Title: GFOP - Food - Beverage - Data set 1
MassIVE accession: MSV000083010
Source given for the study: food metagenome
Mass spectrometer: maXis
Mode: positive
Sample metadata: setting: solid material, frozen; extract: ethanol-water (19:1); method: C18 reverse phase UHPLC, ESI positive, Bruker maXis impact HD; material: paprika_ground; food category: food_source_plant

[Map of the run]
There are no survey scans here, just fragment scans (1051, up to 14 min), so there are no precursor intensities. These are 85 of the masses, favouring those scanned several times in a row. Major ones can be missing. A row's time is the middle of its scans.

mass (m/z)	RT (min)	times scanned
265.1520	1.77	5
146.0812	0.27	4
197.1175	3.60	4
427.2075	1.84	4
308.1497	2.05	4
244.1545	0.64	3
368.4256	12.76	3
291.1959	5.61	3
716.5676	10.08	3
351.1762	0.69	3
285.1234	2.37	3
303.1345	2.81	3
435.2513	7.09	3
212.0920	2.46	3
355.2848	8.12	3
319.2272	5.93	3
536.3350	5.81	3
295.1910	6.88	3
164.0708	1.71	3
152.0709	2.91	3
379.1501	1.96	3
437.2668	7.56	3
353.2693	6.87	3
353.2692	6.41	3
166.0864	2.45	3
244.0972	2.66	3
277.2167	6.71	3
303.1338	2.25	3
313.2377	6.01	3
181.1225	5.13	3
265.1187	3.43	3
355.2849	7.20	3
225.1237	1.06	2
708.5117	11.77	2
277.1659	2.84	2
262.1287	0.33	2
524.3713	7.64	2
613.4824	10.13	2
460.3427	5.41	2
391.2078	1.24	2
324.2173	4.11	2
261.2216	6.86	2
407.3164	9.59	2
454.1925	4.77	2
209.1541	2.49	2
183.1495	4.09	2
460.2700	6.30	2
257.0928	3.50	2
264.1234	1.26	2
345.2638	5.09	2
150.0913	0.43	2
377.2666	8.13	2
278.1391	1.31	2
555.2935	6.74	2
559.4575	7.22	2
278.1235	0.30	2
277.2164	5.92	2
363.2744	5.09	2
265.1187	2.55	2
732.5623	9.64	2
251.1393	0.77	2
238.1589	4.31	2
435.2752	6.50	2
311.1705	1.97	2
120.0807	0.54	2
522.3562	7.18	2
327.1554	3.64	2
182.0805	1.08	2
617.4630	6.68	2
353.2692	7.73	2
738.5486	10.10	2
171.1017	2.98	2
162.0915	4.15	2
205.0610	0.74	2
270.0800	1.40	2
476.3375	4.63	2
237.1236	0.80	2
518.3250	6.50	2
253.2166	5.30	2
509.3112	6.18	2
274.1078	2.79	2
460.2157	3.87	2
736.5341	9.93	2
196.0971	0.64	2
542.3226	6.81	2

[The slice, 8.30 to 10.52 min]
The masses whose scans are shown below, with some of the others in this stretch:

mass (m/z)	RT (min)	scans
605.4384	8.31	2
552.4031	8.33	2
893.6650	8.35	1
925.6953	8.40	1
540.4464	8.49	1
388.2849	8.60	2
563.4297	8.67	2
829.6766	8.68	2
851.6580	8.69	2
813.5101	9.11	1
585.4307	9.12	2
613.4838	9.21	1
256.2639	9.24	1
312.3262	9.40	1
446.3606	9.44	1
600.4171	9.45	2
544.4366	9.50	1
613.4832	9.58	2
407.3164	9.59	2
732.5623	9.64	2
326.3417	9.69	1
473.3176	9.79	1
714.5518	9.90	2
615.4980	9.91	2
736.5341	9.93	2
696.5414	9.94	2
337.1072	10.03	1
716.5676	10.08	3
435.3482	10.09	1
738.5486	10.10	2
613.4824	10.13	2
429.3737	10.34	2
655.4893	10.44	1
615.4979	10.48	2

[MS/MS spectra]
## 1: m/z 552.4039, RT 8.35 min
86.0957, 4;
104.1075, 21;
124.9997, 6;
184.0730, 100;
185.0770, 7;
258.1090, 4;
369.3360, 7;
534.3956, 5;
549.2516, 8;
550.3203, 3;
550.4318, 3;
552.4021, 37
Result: lysophosphatidylcholine; LPC 20:0; C28H58NO7P; [M+H]+. Branching and the place of the chain on the backbone are not determined.
Annotated peaks: 86.0957 C5H12N+; 104.1075 C5H14NO+; 124.9997 C2H6O4P+; 184.0730 C5H15NO4P+; 369.3360 C23H45O3+; 552.4021 C28H59NO7P+ (precursor)

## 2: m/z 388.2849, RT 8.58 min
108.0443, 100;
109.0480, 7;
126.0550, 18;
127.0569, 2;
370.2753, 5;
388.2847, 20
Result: Tentative composition C24H38NO3+.
Annotated peaks: 108.0443 C6H6NO+; 126.0550 C6H8NO2+; 370.2753 C24H36NO2+ (loss of H2O); 388.2847 C24H38NO3+ (precursor)

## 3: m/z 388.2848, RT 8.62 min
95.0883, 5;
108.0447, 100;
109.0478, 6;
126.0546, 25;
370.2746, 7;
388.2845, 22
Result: Tentative composition C24H38NO3+.
Annotated peaks: 108.0447 C6H6NO+; 126.0546 C6H8NO2+; 370.2746 C24H36NO2+ (loss of H2O); 388.2845 C24H38NO3+ (precursor)

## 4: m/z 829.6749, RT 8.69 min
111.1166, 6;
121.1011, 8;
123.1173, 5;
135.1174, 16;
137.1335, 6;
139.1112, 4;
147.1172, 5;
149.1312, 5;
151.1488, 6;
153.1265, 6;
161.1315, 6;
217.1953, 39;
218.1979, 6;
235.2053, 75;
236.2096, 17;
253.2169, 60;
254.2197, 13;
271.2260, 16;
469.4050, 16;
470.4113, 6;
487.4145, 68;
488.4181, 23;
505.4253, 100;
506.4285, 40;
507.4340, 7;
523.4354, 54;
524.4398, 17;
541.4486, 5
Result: Low-mass fragments fit 147.1172 C11H15+, 135.1174 C10H15+, 123.1173 C9H15+, 121.1011 C9H13+, 111.1166 C8H15+.

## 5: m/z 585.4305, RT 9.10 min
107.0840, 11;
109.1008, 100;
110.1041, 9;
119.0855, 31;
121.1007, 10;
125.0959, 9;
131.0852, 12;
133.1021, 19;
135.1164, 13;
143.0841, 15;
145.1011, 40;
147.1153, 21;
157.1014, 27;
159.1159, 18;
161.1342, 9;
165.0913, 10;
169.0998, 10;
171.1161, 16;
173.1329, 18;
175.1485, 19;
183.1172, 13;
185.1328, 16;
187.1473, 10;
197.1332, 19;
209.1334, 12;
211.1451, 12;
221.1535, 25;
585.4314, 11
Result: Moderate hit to Antheraxanthin, CC(C=CC=C(C)C=CC1=C(C)CC(O)CC1(C)C)=CC=CC=C(C)C=CC=C(C)C=CC12OC1(C)CC(O)CC2(C)C; C40H56O3 as [M+H]+. The formula is firmer than the structure. (Prenol lipids).
Annotated peaks: 109.1008 C8H13+; 119.0855 C9H11+; 121.1007 C9H13+; 131.0852 C10H11+; 133.1021 C10H13+; 135.1164 C10H15+; 145.1011 C11H13+; 157.1014 C12H13+; 165.0913 C10H13O2+; 171.1161 C13H15+; 173.1329 C13H17+; 175.1485 C13H19+; 183.1172 C14H15+; 185.1328 C14H17+; 187.1473 C14H19+; 197.1332 C15H17+; 209.1334 C16H17+; 221.1535 C14H21O2+; 585.4314 C40H57O3+ (precursor)

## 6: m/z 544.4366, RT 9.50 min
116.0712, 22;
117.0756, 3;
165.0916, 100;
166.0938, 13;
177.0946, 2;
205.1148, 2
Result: Composition C34H58NO4+; not identified further. Likely class: Prenol lipids.
Annotated peaks: 116.0712 C5H10NO2+; 165.0916 C10H13O2+

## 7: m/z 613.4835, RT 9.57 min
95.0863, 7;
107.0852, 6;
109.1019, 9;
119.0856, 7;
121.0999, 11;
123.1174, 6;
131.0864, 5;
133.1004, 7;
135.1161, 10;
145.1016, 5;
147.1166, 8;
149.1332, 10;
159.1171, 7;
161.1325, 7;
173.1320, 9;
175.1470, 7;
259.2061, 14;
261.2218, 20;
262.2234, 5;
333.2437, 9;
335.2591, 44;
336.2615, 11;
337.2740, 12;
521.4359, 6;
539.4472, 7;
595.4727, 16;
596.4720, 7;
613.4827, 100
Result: Ion C39H65O5+, likely [M+H]+ of C39H64O5; structure open. Likely class: Glycerolipids.
Annotated peaks: 95.0863 C7H11+; 107.0852 C8H11+; 109.1019 C8H13+; 119.0856 C9H11+; 123.1174 C9H15+; 131.0864 C10H11+; 133.1004 C10H13+; 135.1161 C10H15+; 145.1016 C11H13+; 147.1166 C11H15+; 149.1332 C11H17+; 159.1171 C12H15+; 161.1325 C12H17+; 173.1320 C13H17+; 259.2061 C18H27O+; 261.2218 C18H29O+; 333.2437 C21H33O3+; 335.2591 C21H35O3+; 337.2740 C21H37O3+; 521.4359 C36H57O2+ (loss of C3H8O3); 539.4472 C36H59O3+ (loss of C3H6O2); 595.4727 C39H63O4+ (loss of H2O); 613.4827 C39H65O5+ (precursor)

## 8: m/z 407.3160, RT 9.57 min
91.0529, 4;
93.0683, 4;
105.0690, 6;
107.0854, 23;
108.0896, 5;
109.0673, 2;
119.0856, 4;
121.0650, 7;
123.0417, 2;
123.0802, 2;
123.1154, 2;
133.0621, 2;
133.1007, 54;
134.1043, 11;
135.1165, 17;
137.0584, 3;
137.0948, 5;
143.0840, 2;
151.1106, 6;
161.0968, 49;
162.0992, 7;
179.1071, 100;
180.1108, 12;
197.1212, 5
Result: Ion C25H43O4+, likely [M+H]+ of C25H42O4; structure open.
Candidates for C25H42O4 [M+H]+, with the chance of each: CCCCCCCCCCCCCC(=O)OC1CC(C)(C)C2=CC(=O)OC2(C)C1 (in silico): 0.21; other: 0.79
Annotated peaks: 105.0690 C8H9+; 107.0854 C8H11+; 121.0650 C8H9O+; 133.1007 C10H13+; 135.1165 C10H15+; 161.0968 C11H13O+; 179.1071 C11H15O2+

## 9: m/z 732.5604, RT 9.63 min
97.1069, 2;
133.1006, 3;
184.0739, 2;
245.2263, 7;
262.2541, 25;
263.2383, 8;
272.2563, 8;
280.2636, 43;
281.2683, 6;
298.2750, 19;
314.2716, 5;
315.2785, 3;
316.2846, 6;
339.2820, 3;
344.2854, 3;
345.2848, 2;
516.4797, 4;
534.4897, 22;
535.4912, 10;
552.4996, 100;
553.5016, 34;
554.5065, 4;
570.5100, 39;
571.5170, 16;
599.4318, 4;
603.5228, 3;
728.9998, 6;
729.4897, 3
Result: Ion C40H78NO10+, likely [M+H]+ of C40H77NO10; structure open. Likely class: Sphingolipids.
Annotated peaks: 245.2263 C18H29+; 280.2636 C18H34NO+; 298.2750 C18H36NO2+; 316.2846 C18H38NO3+; 534.4897 C34H64NO3+; 552.4996 C34H66NO4+; 570.5100 C34H68NO5+

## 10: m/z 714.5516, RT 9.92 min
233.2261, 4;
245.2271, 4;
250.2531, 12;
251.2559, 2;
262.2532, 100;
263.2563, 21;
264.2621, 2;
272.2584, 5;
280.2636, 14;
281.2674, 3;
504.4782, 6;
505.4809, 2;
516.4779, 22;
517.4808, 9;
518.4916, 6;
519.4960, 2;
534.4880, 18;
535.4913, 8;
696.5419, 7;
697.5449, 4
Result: Tentatively the lipid HexCer 34:2;O3 (C40H75NO9, [M+H]+).
Annotated peaks: 233.2261 C17H29+; 250.2531 C17H32N+; 262.2532 C18H32N+; 272.2584 C16H34NO2+; 280.2636 C18H34NO+; 504.4782 C33H62NO2+; 516.4779 C34H62NO2+; 518.4916 C34H64NO2+; 534.4880 C34H64NO3+; 696.5419 C40H74NO8+ (loss of H2O)

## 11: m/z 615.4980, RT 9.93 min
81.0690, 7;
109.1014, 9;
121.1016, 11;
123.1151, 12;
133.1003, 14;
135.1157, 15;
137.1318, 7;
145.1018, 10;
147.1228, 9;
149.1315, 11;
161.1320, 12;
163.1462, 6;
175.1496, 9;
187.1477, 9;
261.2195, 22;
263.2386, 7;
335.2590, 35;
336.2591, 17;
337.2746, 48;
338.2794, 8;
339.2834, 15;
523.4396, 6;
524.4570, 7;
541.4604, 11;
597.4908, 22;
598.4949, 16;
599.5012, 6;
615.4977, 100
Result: Tentative composition C39H67O5+.
Annotated peaks: 81.0690 C6H9+; 109.1014 C8H13+; 121.1016 C9H13+; 133.1003 C10H13+; 137.1318 C10H17+; 145.1018 C11H13+; 161.1320 C12H17+; 187.1477 C14H19+; 335.2590 C21H35O3+; 337.2746 C21H37O3+; 524.4570 C36H60O2+•; 541.4604 C36H61O3+ (loss of C3H6O2); 598.4949 C39H66O4+•; 615.4977 C39H67O5+ (precursor)

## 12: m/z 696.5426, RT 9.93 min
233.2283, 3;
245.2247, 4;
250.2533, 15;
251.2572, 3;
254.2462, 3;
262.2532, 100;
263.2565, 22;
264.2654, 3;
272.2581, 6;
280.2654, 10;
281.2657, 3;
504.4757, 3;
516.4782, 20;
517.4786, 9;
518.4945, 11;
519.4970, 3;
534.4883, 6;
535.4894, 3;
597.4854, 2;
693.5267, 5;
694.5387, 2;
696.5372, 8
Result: Comes out with scan 10, and the two masses fit one molecule, C40H75NO9, as [M+H]+ there and [M+H-H2O]+ here. That would make the ion C40H74NO8+.
Annotated peaks: 250.2533 C17H32N+; 262.2532 C18H32N+; 272.2581 C16H34NO2+; 516.4782 C34H62NO2+; 518.4945 C34H64NO2+; 534.4883 C34H64NO3+; 696.5372 C40H74NO8+ (precursor)

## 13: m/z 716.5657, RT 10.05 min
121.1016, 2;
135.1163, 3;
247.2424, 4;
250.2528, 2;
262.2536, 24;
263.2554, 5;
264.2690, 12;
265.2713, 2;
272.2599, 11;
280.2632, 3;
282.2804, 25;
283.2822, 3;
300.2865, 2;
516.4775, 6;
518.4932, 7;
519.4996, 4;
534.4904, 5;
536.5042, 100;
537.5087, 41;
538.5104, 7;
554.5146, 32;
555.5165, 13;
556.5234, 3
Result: Ion C40H78NO9+, likely [M+H]+ of C40H77NO9; structure open. Likely class: Sphingolipids.
Annotated peaks: 262.2536 C18H32N+; 264.2690 C18H34N+; 518.4932 C34H64NO2+; 536.5042 C34H66NO3+; 554.5146 C34H68NO4+

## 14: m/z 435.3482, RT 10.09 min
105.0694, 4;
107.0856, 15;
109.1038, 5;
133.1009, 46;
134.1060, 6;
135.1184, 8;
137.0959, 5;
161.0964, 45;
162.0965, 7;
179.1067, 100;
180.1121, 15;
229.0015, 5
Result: [M+H]+ of C27H46O4; a weak lead is 3-O-palmitoylloliolide, CCCCCCCCCCCCCCCC(=O)OC1CC(C)(C)C2=CC(=O)OC2(C)C1 or something close to it.
Annotated peaks: 105.0694 C8H9+; 107.0856 C8H11+; 133.1009 C10H13+; 137.0959 C9H13O+; 161.0964 C11H13O+; 179.1067 C11H15O2+

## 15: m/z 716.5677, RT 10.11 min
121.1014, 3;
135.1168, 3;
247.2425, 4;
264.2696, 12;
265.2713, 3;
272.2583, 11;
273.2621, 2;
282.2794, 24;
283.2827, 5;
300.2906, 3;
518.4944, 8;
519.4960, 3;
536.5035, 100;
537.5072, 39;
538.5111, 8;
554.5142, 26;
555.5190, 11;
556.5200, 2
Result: Ion C40H78NO9+, likely [M+H]+ of C40H77NO9; structure open. Likely class: Sphingolipids.
Annotated peaks: 264.2696 C18H34N+; 272.2583 C16H34NO2+; 282.2794 C18H36NO+; 518.4944 C34H64NO2+; 536.5035 C34H66NO3+; 554.5142 C34H68NO4+

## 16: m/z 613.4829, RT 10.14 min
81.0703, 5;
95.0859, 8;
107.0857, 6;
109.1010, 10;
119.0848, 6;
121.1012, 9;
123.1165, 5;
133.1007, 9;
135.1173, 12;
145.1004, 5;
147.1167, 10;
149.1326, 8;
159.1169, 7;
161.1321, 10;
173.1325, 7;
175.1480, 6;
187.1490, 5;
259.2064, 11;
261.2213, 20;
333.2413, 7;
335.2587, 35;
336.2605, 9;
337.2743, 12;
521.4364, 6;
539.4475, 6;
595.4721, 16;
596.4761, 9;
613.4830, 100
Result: Composition C39H65O5+; not identified further. Likely class: Glycerolipids.
Annotated peaks: 81.0703 C6H9+; 95.0859 C7H11+; 107.0857 C8H11+; 109.1010 C8H13+; 119.0848 C9H11+; 121.1012 C9H13+; 123.1165 C9H15+; 133.1007 C10H13+; 135.1173 C10H15+; 145.1004 C11H13+; 147.1167 C11H15+; 149.1326 C11H17+; 159.1169 C12H15+; 161.1321 C12H17+; 173.1325 C13H17+; 175.1480 C13H19+; 187.1490 C14H19+; 259.2064 C18H27O+; 261.2213 C18H29O+; 333.2413 C21H33O3+; 335.2587 C21H35O3+; 337.2743 C21H37O3+; 521.4364 C36H57O2+ (loss of C3H8O3); 539.4475 C36H59O3+ (loss of C3H6O2); 595.4721 C39H63O4+ (loss of H2O); 613.4830 C39H65O5+ (precursor)

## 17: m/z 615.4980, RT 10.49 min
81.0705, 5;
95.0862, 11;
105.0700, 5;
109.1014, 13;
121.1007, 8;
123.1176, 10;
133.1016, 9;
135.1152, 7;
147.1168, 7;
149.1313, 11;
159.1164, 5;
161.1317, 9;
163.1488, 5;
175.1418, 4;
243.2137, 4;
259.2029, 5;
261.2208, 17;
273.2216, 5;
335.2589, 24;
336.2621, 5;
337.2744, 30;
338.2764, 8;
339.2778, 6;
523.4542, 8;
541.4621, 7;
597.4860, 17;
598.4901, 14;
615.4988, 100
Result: Tentative composition C39H67O5+.
Annotated peaks: 81.0705 C6H9+; 95.0862 C7H11+; 105.0700 C8H9+; 109.1014 C8H13+; 121.1007 C9H13+; 123.1176 C9H15+; 133.1016 C10H13+; 147.1168 C11H15+; 159.1164 C12H15+; 161.1317 C12H17+; 163.1488 C12H19+; 261.2208 C18H29O+; 273.2216 C19H29O+; 335.2589 C21H35O3+; 337.2744 C21H37O3+; 541.4621 C36H61O3+ (loss of C3H6O2); 597.4860 C39H65O4+ (loss of H2O); 615.4988 C39H67O5+ (precursor)

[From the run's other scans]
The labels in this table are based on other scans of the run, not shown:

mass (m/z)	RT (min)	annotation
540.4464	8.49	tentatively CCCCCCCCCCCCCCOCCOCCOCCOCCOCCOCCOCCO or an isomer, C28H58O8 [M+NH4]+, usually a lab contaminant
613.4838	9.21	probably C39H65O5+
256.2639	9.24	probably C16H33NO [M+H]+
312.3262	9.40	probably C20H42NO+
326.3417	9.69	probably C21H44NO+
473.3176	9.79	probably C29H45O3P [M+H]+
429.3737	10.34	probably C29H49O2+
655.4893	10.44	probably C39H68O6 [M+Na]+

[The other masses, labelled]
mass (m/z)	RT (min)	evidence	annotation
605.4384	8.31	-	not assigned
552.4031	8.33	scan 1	LPC 20:0, C28H58NO7P [M+H]+
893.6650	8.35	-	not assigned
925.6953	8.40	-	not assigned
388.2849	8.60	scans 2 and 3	tentatively C24H38NO3+
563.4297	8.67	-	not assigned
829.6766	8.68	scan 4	not assigned
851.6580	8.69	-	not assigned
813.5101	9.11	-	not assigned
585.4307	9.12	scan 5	tentatively Antheraxanthin or an isomer, C40H56O3 [M+H]+
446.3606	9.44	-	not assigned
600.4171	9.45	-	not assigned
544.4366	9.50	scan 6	C34H58NO4+
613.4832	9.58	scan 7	probably C39H64O5 [M+H]+
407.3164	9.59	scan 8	probably C25H42O4 [M+H]+
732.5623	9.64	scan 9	probably C40H77NO10 [M+H]+
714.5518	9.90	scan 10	tentatively HexCer 34:2;O3, C40H75NO9 [M+H]+
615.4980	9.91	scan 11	tentatively C39H67O5+
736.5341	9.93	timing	probably [M+Na]+ of the molecule that gives 714.5518 (tentatively HexCer 34:2;O3)
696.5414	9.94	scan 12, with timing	probably [M+H-H2O]+ of the molecule that gives 714.5518 (tentatively HexCer 34:2;O3)
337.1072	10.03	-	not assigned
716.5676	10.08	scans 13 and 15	probably C40H77NO9 [M+H]+
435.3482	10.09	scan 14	tentatively 3-O-palmitoylloliolide or an isomer, C27H46O4 [M+H]+
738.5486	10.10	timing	probably [M+Na]+ of the molecule that gives 716.5676 (C40H77NO9)
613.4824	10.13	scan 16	C39H65O5+
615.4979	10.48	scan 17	tentatively C39H67O5+

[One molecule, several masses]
- At 9.90 min, 3 masses probably come from one molecule, tentatively HexCer 34:2;O3 (C40H75NO9): 714.5518 [M+H]+, 736.5341 [M+Na]+ and 696.5414 [M+H-H2O]+.
- At 10.08 min, 2 masses probably come from one molecule, C40H77NO9: 716.5676 [M+H]+ and 738.5486 [M+Na]+.